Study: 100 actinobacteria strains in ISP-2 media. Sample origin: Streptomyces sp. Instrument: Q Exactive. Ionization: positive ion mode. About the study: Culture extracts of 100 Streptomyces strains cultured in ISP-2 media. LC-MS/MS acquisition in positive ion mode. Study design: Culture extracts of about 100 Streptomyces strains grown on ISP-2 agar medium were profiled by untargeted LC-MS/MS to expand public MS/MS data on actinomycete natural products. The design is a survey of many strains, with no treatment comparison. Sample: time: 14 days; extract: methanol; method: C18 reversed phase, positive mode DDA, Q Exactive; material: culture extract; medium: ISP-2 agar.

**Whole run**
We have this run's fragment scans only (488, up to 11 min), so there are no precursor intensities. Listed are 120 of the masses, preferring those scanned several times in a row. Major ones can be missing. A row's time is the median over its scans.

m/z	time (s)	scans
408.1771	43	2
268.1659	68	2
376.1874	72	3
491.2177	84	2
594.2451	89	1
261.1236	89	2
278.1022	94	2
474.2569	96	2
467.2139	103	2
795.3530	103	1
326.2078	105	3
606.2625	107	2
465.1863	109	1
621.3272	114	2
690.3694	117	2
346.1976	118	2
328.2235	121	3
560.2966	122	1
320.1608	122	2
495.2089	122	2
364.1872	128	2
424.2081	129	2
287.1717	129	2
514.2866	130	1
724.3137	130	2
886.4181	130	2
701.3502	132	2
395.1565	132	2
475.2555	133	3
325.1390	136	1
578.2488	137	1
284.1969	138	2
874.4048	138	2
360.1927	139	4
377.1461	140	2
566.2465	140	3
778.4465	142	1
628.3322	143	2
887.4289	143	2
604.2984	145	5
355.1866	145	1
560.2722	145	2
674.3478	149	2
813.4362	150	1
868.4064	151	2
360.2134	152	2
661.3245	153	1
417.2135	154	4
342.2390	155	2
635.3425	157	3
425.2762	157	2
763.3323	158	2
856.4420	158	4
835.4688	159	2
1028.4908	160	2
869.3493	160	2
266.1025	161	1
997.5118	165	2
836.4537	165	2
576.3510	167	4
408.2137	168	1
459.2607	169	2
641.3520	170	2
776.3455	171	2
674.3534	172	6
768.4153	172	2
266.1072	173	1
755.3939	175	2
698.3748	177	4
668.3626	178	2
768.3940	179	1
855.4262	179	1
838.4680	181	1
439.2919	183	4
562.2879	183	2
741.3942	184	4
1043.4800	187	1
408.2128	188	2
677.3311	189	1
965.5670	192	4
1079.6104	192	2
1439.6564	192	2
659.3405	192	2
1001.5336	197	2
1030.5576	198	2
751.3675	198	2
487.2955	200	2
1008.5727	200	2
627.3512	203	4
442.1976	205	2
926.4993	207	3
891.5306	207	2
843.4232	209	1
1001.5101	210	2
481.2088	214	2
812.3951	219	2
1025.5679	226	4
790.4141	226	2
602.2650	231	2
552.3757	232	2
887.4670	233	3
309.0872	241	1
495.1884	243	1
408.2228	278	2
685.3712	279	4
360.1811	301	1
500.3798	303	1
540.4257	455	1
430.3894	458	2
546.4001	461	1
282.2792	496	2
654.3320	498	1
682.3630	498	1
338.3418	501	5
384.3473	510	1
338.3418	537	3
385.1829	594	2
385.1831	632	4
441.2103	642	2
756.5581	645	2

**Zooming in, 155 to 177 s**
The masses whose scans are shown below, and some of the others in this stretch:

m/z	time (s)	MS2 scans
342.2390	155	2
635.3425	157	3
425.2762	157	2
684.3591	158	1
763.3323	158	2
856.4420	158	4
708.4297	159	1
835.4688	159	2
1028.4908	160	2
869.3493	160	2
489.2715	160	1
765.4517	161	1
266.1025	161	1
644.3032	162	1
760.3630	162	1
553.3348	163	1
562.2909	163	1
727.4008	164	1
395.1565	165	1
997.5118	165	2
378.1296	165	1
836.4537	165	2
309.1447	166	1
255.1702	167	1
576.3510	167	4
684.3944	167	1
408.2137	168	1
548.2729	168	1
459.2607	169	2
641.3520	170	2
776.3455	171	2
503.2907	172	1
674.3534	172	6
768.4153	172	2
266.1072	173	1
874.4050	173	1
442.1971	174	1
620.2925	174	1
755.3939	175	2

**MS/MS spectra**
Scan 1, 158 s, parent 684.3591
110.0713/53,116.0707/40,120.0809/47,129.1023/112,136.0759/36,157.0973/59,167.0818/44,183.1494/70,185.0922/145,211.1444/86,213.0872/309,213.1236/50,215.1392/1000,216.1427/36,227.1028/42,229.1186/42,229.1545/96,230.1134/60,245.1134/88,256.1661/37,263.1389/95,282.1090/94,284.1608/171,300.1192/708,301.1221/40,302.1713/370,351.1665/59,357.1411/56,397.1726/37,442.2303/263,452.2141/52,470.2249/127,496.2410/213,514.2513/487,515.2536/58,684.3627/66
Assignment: Low-mass fragments fit 157.0973 C7H13N2O2+.

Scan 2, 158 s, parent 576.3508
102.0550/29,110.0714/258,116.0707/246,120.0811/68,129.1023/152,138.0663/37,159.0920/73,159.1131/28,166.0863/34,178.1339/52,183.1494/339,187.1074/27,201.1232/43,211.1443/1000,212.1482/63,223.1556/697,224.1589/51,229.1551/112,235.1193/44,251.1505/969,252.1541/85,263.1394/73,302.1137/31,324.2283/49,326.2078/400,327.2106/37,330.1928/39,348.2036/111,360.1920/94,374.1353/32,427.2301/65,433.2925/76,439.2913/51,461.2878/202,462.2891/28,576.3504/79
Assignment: Ion C28H46N7O6+, likely [M+H]+ of C28H45N7O6; structure open.
Annotated peaks:
110.0714: C5H8N3+
116.0707: C5H10NO2+
120.0811: C8H10N+
159.0920: C10H11N2+
178.1339: C10H16N3+
183.1494: C10H19N2O+
201.1232: C9H17N2O3+
211.1443: C11H19N2O2+
223.1556: C11H19N4O+
229.1551: C11H21N2O3+
235.1193: C11H15N4O2+
251.1505: C12H19N4O2+
263.1394: C14H19N2O3+
324.2283: C17H30N3O3+
348.2036: C17H26N5O3+
360.1920: C19H26N3O4+
427.2301: C18H31N6O6+
439.2913: C22H39N4O5+
576.3504: C28H46N7O6+ (precursor)
Possible structures for C28H45N7O6 [M+H]+ (probability):
CC(C)CC(NC(=O)C1CCCN1C(=O)C(CC(C)C)NC(=O)C(N)Cc1cnc[nH]1)C(=O)N1CCCC1C(=O)O (13%)
CCC(C)C(NC(=O)C1CCCN1C(=O)C(NC(=O)C(N)Cc1cnc[nH]1)C(C)CC)C(=O)N1CCCC1C(=O)O (in silico) (4%)
CCC(C)C(NC(=O)C(N)Cc1cnc[nH]1)C(=O)N1CCCC1C(=O)NC(CC(C)C)C(=O)N1CCCC1C(=O)O (in silico) (3%)
other (80%)

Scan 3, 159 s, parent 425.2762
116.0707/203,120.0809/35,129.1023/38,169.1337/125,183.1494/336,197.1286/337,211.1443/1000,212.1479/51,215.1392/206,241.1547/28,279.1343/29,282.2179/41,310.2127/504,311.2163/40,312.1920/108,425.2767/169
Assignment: Ion C21H37N4O5+, likely [M+H]+ of C21H36N4O5; structure open.
Annotated peaks:
116.0707: C5H10NO2+
169.1337: C9H17N2O+
183.1494: C10H19N2O+
197.1286: C10H17N2O2+
211.1443: C11H19N2O2+
215.1392: C10H19N2O3+
282.2179: C15H28N3O2+
310.2127: C16H28N3O3+
312.1920: C15H26N3O4+
425.2767: C21H37N4O5+ (precursor)
Possible structures for C21H36N4O5 [M+H]+ (probability):
CC(C)CC(N)C(=O)N1CCCC1C(=O)NC(C(=O)N1CCCC1C(=O)O)C(C)C (in silico) (14%)
CCC(C)C(N)C(=O)N1CCCC1C(=O)NC(C(=O)N1CCCC1C(=O)O)C(C)C (in silico) (4%)
other (82%)

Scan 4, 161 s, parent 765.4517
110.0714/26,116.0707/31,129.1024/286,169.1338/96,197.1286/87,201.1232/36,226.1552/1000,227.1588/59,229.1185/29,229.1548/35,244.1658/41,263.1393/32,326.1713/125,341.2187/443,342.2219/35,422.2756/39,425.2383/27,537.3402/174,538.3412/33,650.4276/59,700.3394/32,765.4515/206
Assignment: Ion C36H61N8O10+, likely [M+H]+ of C36H60N8O10; structure open. Likely class: Carboxylic acids and derivatives.
Annotated peaks:
169.1338: C9H17N2O+
197.1286: C10H17N2O2+
226.1552: C11H20N3O2+
244.1658: C11H22N3O3+
765.4515: C36H61N8O10+ (precursor)

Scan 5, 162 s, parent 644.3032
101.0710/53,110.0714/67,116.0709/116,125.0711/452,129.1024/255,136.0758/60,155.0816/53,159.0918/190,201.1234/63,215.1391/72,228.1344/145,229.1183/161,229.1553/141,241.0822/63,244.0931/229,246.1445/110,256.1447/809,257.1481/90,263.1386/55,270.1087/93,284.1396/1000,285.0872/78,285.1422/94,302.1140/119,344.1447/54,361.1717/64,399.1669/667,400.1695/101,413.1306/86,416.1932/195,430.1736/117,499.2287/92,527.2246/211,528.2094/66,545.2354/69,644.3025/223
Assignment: Ion C30H42N7O9+, likely [M+H]+ of C30H41N7O9; structure open. Likely class: Polypeptides.
Annotated peaks:
101.0710: C4H9N2O+
110.0714: C5H8N3+
116.0709: C5H10NO2+
125.0711: C6H9N2O+
136.0758: C8H10NO+
155.0816: C7H11N2O2+
159.0918: C10H11N2+
201.1234: C9H17N2O3+
215.1391: C10H19N2O3+
228.1344: C10H18N3O3+
229.1183: C10H17N2O4+
229.1553: C11H21N2O3+
246.1445: C10H20N3O4+
256.1447: C15H18N3O+
263.1386: C14H19N2O3+
284.1396: C16H18N3O2+
361.1717: C14H25N4O7+
413.1306: C16H21N4O9+
499.2287: C24H31N6O6+
527.2246: C25H31N6O7+
528.2094: C25H30N5O8+
545.2354: C25H33N6O8+ (loss of C5H9NO)
644.3025: C30H42N7O9+ (precursor)
Possible structures for C30H41N7O9 [M+H]+ (probability):
CC(C)C(NC(=O)C(CCC(N)=O)NC(=O)C(CC(=O)O)NC(=O)C(Cc1c[nH]c2ccccc12)NC(=O)C1CCCN1)C(=O)O (in silico) (21%)
other (79%)

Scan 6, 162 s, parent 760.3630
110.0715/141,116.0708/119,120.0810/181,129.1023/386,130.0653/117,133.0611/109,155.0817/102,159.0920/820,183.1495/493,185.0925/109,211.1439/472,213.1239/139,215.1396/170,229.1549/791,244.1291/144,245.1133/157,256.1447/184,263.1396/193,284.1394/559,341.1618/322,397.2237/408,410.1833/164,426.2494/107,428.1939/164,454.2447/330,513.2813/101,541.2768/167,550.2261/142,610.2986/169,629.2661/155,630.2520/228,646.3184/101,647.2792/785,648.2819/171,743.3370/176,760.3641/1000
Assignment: Ion C34H50N9O11+, likely [M+H]+ of C34H49N9O11; structure open. Likely class: Polypeptides.
Annotated peaks:
110.0715: C5H8N3+
116.0708: C5H10NO2+
120.0810: C8H10N+
130.0653: C9H8N+
133.0611: C4H9N2O3+
155.0817: C7H11N2O2+
159.0920: C10H11N2+
183.1495: C10H19N2O+
185.0925: C8H13N2O3+
211.1439: C11H19N2O2+
213.1239: C10H17N2O3+
215.1396: C10H19N2O3+
229.1549: C11H21N2O3+
244.1291: C10H18N3O4+
256.1447: C15H18N3O+
263.1396: C14H19N2O3+
284.1394: C16H18N3O2+
341.1618: C18H21N4O3+
629.2661: C28H37N8O9+
630.2520: C28H36N7O10+
743.3370: C34H47N8O11+ (loss of NH3)
760.3641: C34H50N9O11+ (precursor)

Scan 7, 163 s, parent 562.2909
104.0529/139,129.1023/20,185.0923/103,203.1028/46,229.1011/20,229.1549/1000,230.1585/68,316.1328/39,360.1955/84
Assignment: Ion C24H44N5O8S+, likely [M+H]+ of C24H43N5O8S; structure open.
Annotated peaks:
104.0529: C4H10NS+
185.0923: C8H13N2O3+
203.1028: C8H15N2O4+
229.1549: C11H21N2O3+
360.1955: C16H30N3O4S+

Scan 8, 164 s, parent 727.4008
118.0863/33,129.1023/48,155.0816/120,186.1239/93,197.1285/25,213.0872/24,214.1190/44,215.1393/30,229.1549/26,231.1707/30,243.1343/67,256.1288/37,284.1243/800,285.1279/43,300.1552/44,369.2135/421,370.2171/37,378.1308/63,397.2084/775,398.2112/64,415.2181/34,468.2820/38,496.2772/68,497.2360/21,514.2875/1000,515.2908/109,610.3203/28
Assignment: Ion C32H55N8O11+, likely [M+H]+ of C32H54N8O11; structure open. Likely class: Carboxylic acids and derivatives.
Annotated peaks:
155.0816: C7H11N2O2+
186.1239: C8H16N3O2+
214.1190: C9H16N3O3+
514.2875: C23H40N5O8+
Possible structures for C32H54N8O11 [M+H]+ (probability):
CCC(C)C(NC(=O)C(CCC(=O)O)NC(=O)CNC(=O)C1CCCN1C(=O)C(NC(=O)C(N)CC(N)=O)C(C)C)C(=O)NC(C(=O)O)C(C)C (in silico) (8%)
CC(C)CC(NC(=O)C(CCC(=O)O)NC(=O)CNC(=O)C1CCCN1C(=O)C(NC(=O)C(N)CC(N)=O)C(C)C)C(=O)NC(C(=O)O)C(C)C (in silico) (3%)
other (89%)

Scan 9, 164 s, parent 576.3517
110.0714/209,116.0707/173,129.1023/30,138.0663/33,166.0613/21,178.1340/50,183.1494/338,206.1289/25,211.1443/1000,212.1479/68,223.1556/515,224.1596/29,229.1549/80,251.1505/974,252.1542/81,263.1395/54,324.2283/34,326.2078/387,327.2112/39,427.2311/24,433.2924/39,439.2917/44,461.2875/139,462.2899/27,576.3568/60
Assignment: Ion C28H46N7O6+, likely [M+H]+ of C28H45N7O6; structure open. Likely class: Polypeptides.
Annotated peaks:
110.0714: C5H8N3+
116.0707: C5H10NO2+
178.1340: C10H16N3+
183.1494: C10H19N2O+
211.1443: C11H19N2O2+
223.1556: C11H19N4O+
229.1549: C11H21N2O3+
251.1505: C12H19N4O2+
263.1395: C14H19N2O3+
439.2917: C22H39N4O5+
576.3568: C28H46N7O6+ (precursor)
Possible structures for C28H45N7O6 [M+H]+ (probability):
CC(C)CC(NC(=O)C1CCCN1C(=O)C(CC(C)C)NC(=O)C(N)Cc1cnc[nH]1)C(=O)N1CCCC1C(=O)O (13%)
CCC(C)C(NC(=O)C1CCCN1C(=O)C(NC(=O)C(N)Cc1cnc[nH]1)C(C)CC)C(=O)N1CCCC1C(=O)O (in silico) (4%)
CCC(C)C(NC(=O)C(N)Cc1cnc[nH]1)C(=O)N1CCCC1C(=O)NC(CC(C)C)C(=O)N1CCCC1C(=O)O (in silico) (3%)
other (80%)

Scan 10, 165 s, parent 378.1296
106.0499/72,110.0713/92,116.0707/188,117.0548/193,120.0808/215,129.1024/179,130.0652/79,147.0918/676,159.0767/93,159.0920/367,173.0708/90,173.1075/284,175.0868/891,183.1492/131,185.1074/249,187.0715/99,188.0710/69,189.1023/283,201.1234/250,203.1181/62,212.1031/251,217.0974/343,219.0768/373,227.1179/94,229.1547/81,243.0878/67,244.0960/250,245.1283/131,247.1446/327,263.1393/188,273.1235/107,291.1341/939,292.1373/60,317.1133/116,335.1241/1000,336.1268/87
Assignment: The ion is C17H20N3O7+. Another ion of the same compound would help confirm this.
Annotated peaks:
106.0499: C3H8NO3+
110.0713: C5H8N3+
116.0707: C5H10NO2+
117.0548: C5H9O3+
120.0808: C8H10N+
130.0652: C9H8N+
147.0918: C9H11N2+
159.0767: C6H11N2O3+
159.0920: C10H11N2+
173.0708: C10H9N2O+
173.1075: C11H13N2+
175.0868: C10H11N2O+
185.1074: C12H13N2+
187.0715: C7H11N2O4+
188.0710: C11H10NO2+
189.1023: C11H13N2O+
203.1181: C12H15N2O+
212.1031: C9H14N3O3+
217.0974: C12H13N2O2+
219.0768: C11H11N2O3+
227.1179: C14H15N2O+
244.0960: C14H14NO3+
245.1283: C14H17N2O2+
247.1446: C14H19N2O2+
263.1393: C14H19N2O3+
273.1235: C15H17N2O3+
291.1341: C15H19N2O4+ (loss of C2HNO3)
317.1133: C16H17N2O5+ (loss of CH3NO2)
335.1241: C16H19N2O6+ (loss of HNCO)

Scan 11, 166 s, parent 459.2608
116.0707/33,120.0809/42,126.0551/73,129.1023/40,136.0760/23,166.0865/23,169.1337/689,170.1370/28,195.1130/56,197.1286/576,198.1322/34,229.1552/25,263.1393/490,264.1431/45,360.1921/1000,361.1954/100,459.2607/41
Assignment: Ion C24H35N4O5+, likely [M+H]+ of C24H34N4O5; structure open.
Annotated peaks:
120.0809: C8H10N+
126.0551: C6H8NO2+
169.1337: C9H17N2O+
195.1130: C10H15N2O2+
197.1286: C10H17N2O2+
263.1393: C14H19N2O3+
360.1921: C19H26N3O4+ (loss of C5H9NO)
459.2607: C24H35N4O5+ (precursor)
Possible structures for C24H34N4O5 [M+H]+ (probability):
CC(C)C(N)C(=O)N1CCCC1C(=O)N1CCCC1C(=O)NC(Cc1ccccc1)C(=O)O (in silico) (23%)
other (77%)

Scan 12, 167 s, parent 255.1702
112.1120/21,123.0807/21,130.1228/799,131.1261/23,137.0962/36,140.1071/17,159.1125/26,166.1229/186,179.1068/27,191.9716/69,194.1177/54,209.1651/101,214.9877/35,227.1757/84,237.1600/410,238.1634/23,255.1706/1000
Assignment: Ion C13H23N2O3+, likely [M+H]+ of C13H22N2O3; structure open. Likely class: Carboxylic acids and derivatives.
Annotated peaks:
130.1228: C7H16NO+
137.0962: C9H13O+
166.1229: C10H16NO+ (loss of C3H7NO2)
194.1177: C11H16NO2+ (loss of C2H7NO)
209.1651: C12H21N2O+ (loss of CH2O2)
227.1757: C12H23N2O2+ (loss of CO)
237.1600: C13H21N2O2+ (loss of H2O)
255.1706: C13H23N2O3+ (precursor)

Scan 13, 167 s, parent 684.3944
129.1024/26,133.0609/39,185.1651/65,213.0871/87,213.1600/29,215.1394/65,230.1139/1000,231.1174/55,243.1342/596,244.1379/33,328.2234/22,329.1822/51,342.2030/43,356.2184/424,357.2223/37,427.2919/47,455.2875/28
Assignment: Ion C31H54N7O10+, likely [M+H]+ of C31H53N7O10; structure open. Likely class: Carboxylic acids and derivatives.
Annotated peaks:
185.1651: C10H21N2O+
213.0871: C9H13N2O4+
215.1394: C10H19N2O3+

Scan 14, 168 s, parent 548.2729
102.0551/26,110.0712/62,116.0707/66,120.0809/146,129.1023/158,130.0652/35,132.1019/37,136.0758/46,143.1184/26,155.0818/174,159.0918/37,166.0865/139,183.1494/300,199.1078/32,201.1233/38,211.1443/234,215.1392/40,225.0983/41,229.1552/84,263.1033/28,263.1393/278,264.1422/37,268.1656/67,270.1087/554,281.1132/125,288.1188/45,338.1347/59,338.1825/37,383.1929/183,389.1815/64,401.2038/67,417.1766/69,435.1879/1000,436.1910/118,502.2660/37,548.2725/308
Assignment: Ion C26H38N5O8+, likely [M+H]+ of C26H37N5O8; structure open. Likely class: Polypeptides.
Annotated peaks:
110.0712: C5H8N3+
116.0707: C5H10NO2+
120.0809: C8H10N+
136.0758: C8H10NO+
155.0818: C7H11N2O2+
166.0865: C9H12NO2+
183.1494: C10H19N2O+
211.1443: C11H19N2O2+
215.1392: C10H19N2O3+
225.0983: C9H13N4O3+
229.1552: C11H21N2O3+
263.1393: C14H19N2O3+
268.1656: C13H22N3O3+
270.1087: C11H16N3O5+
281.1132: C13H17N2O5+
288.1188: C11H18N3O6+
338.1347: C15H20N3O6+
383.1929: C17H27N4O6+
389.1815: C19H25N4O5+
401.2038: C17H29N4O7+
417.1766: C20H25N4O6+
435.1879: C20H27N4O7+
548.2725: C26H38N5O8+ (precursor)

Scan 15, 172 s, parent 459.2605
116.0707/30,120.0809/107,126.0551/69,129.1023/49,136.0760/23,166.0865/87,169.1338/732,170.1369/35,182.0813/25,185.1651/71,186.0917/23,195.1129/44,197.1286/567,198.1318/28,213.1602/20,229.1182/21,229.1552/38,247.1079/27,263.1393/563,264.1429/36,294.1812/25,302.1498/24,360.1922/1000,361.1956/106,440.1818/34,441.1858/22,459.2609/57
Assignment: Ion C24H35N4O5+, likely [M+H]+ of C24H34N4O5; structure open. Likely class: Polypeptides.
Annotated peaks:
120.0809: C8H10N+
126.0551: C6H8NO2+
166.0865: C9H12NO2+
169.1338: C9H17N2O+
185.1651: C10H21N2O+
195.1129: C10H15N2O2+
197.1286: C10H17N2O2+
263.1393: C14H19N2O3+
360.1922: C19H26N3O4+ (loss of C5H9NO)
459.2609: C24H35N4O5+ (precursor)
Possible structures for C24H34N4O5 [M+H]+ (probability):
CC(C)C(N)C(=O)N1CCCC1C(=O)N1CCCC1C(=O)NC(Cc1ccccc1)C(=O)O (in silico) (23%)
other (77%)

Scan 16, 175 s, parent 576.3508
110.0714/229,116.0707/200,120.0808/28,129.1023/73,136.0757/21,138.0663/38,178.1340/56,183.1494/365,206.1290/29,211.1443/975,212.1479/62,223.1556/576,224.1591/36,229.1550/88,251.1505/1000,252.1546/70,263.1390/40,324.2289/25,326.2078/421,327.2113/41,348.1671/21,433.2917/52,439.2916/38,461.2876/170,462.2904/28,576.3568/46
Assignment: Ion C28H46N7O6+, likely [M+H]+ of C28H45N7O6; structure open. Likely class: Polypeptides.
Annotated peaks:
110.0714: C5H8N3+
116.0707: C5H10NO2+
178.1340: C10H16N3+
183.1494: C10H19N2O+
211.1443: C11H19N2O2+
223.1556: C11H19N4O+
229.1550: C11H21N2O3+
251.1505: C12H19N4O2+
433.2917: C22H37N6O3+
576.3568: C28H46N7O6+ (precursor)
Possible structures for C28H45N7O6 [M+H]+ (probability):
CC(C)CC(NC(=O)C1CCCN1C(=O)C(CC(C)C)NC(=O)C(N)Cc1cnc[nH]1)C(=O)N1CCCC1C(=O)O (13%)
CCC(C)C(NC(=O)C1CCCN1C(=O)C(NC(=O)C(N)Cc1cnc[nH]1)C(C)CC)C(=O)N1CCCC1C(=O)O (in silico) (4%)
CCC(C)C(NC(=O)C(N)Cc1cnc[nH]1)C(=O)N1CCCC1C(=O)NC(CC(C)C)C(=O)N1CCCC1C(=O)O (in silico) (3%)
other (80%)

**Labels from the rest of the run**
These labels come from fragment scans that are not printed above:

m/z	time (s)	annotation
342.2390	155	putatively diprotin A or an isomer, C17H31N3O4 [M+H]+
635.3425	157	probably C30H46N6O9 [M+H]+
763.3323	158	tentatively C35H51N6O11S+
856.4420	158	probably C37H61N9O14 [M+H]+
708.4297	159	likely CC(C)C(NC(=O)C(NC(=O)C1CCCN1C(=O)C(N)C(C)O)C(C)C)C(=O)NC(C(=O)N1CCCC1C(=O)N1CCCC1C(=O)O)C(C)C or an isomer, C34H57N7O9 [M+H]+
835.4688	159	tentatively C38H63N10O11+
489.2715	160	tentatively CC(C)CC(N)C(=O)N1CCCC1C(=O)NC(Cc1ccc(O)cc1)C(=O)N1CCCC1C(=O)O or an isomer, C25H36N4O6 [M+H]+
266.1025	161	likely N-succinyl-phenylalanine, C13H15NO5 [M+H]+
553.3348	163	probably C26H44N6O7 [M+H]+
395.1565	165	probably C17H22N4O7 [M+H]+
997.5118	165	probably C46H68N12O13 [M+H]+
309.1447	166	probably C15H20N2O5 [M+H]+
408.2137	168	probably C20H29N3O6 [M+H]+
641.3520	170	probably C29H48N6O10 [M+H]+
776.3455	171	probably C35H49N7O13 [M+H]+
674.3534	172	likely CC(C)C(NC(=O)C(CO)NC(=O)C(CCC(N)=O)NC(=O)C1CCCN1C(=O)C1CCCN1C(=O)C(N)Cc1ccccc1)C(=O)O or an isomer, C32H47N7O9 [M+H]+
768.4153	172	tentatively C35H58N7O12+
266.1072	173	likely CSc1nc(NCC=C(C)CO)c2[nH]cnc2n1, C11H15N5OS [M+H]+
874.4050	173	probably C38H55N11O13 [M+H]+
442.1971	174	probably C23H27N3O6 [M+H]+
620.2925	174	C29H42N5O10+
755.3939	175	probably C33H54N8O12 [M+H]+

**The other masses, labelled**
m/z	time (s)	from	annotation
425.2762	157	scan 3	probably C21H36N4O5 [M+H]+
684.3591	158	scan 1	no label
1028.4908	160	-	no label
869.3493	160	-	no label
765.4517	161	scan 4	probably C36H60N8O10 [M+H]+
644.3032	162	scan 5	probably C30H41N7O9 [M+H]+
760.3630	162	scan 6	probably C34H49N9O11 [M+H]+
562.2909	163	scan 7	probably C24H43N5O8S [M+H]+
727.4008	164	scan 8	probably C32H54N8O11 [M+H]+
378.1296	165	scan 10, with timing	probably [M+H-NH3]+ of the molecule that gives 395.1565 (C17H22N4O7)
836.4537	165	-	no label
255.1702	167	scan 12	probably C13H22N2O3 [M+H]+
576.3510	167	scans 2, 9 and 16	probably C28H45N7O6 [M+H]+
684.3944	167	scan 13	probably C31H53N7O10 [M+H]+
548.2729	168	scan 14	probably C26H37N5O8 [M+H]+
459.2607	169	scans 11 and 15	probably C24H34N4O5 [M+H]+
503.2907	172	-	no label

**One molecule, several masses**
- At 165 s, 2 masses probably come from one molecule, C17H22N4O7: 395.1565 [M+H]+ and 378.1296 [M+H-NH3]+.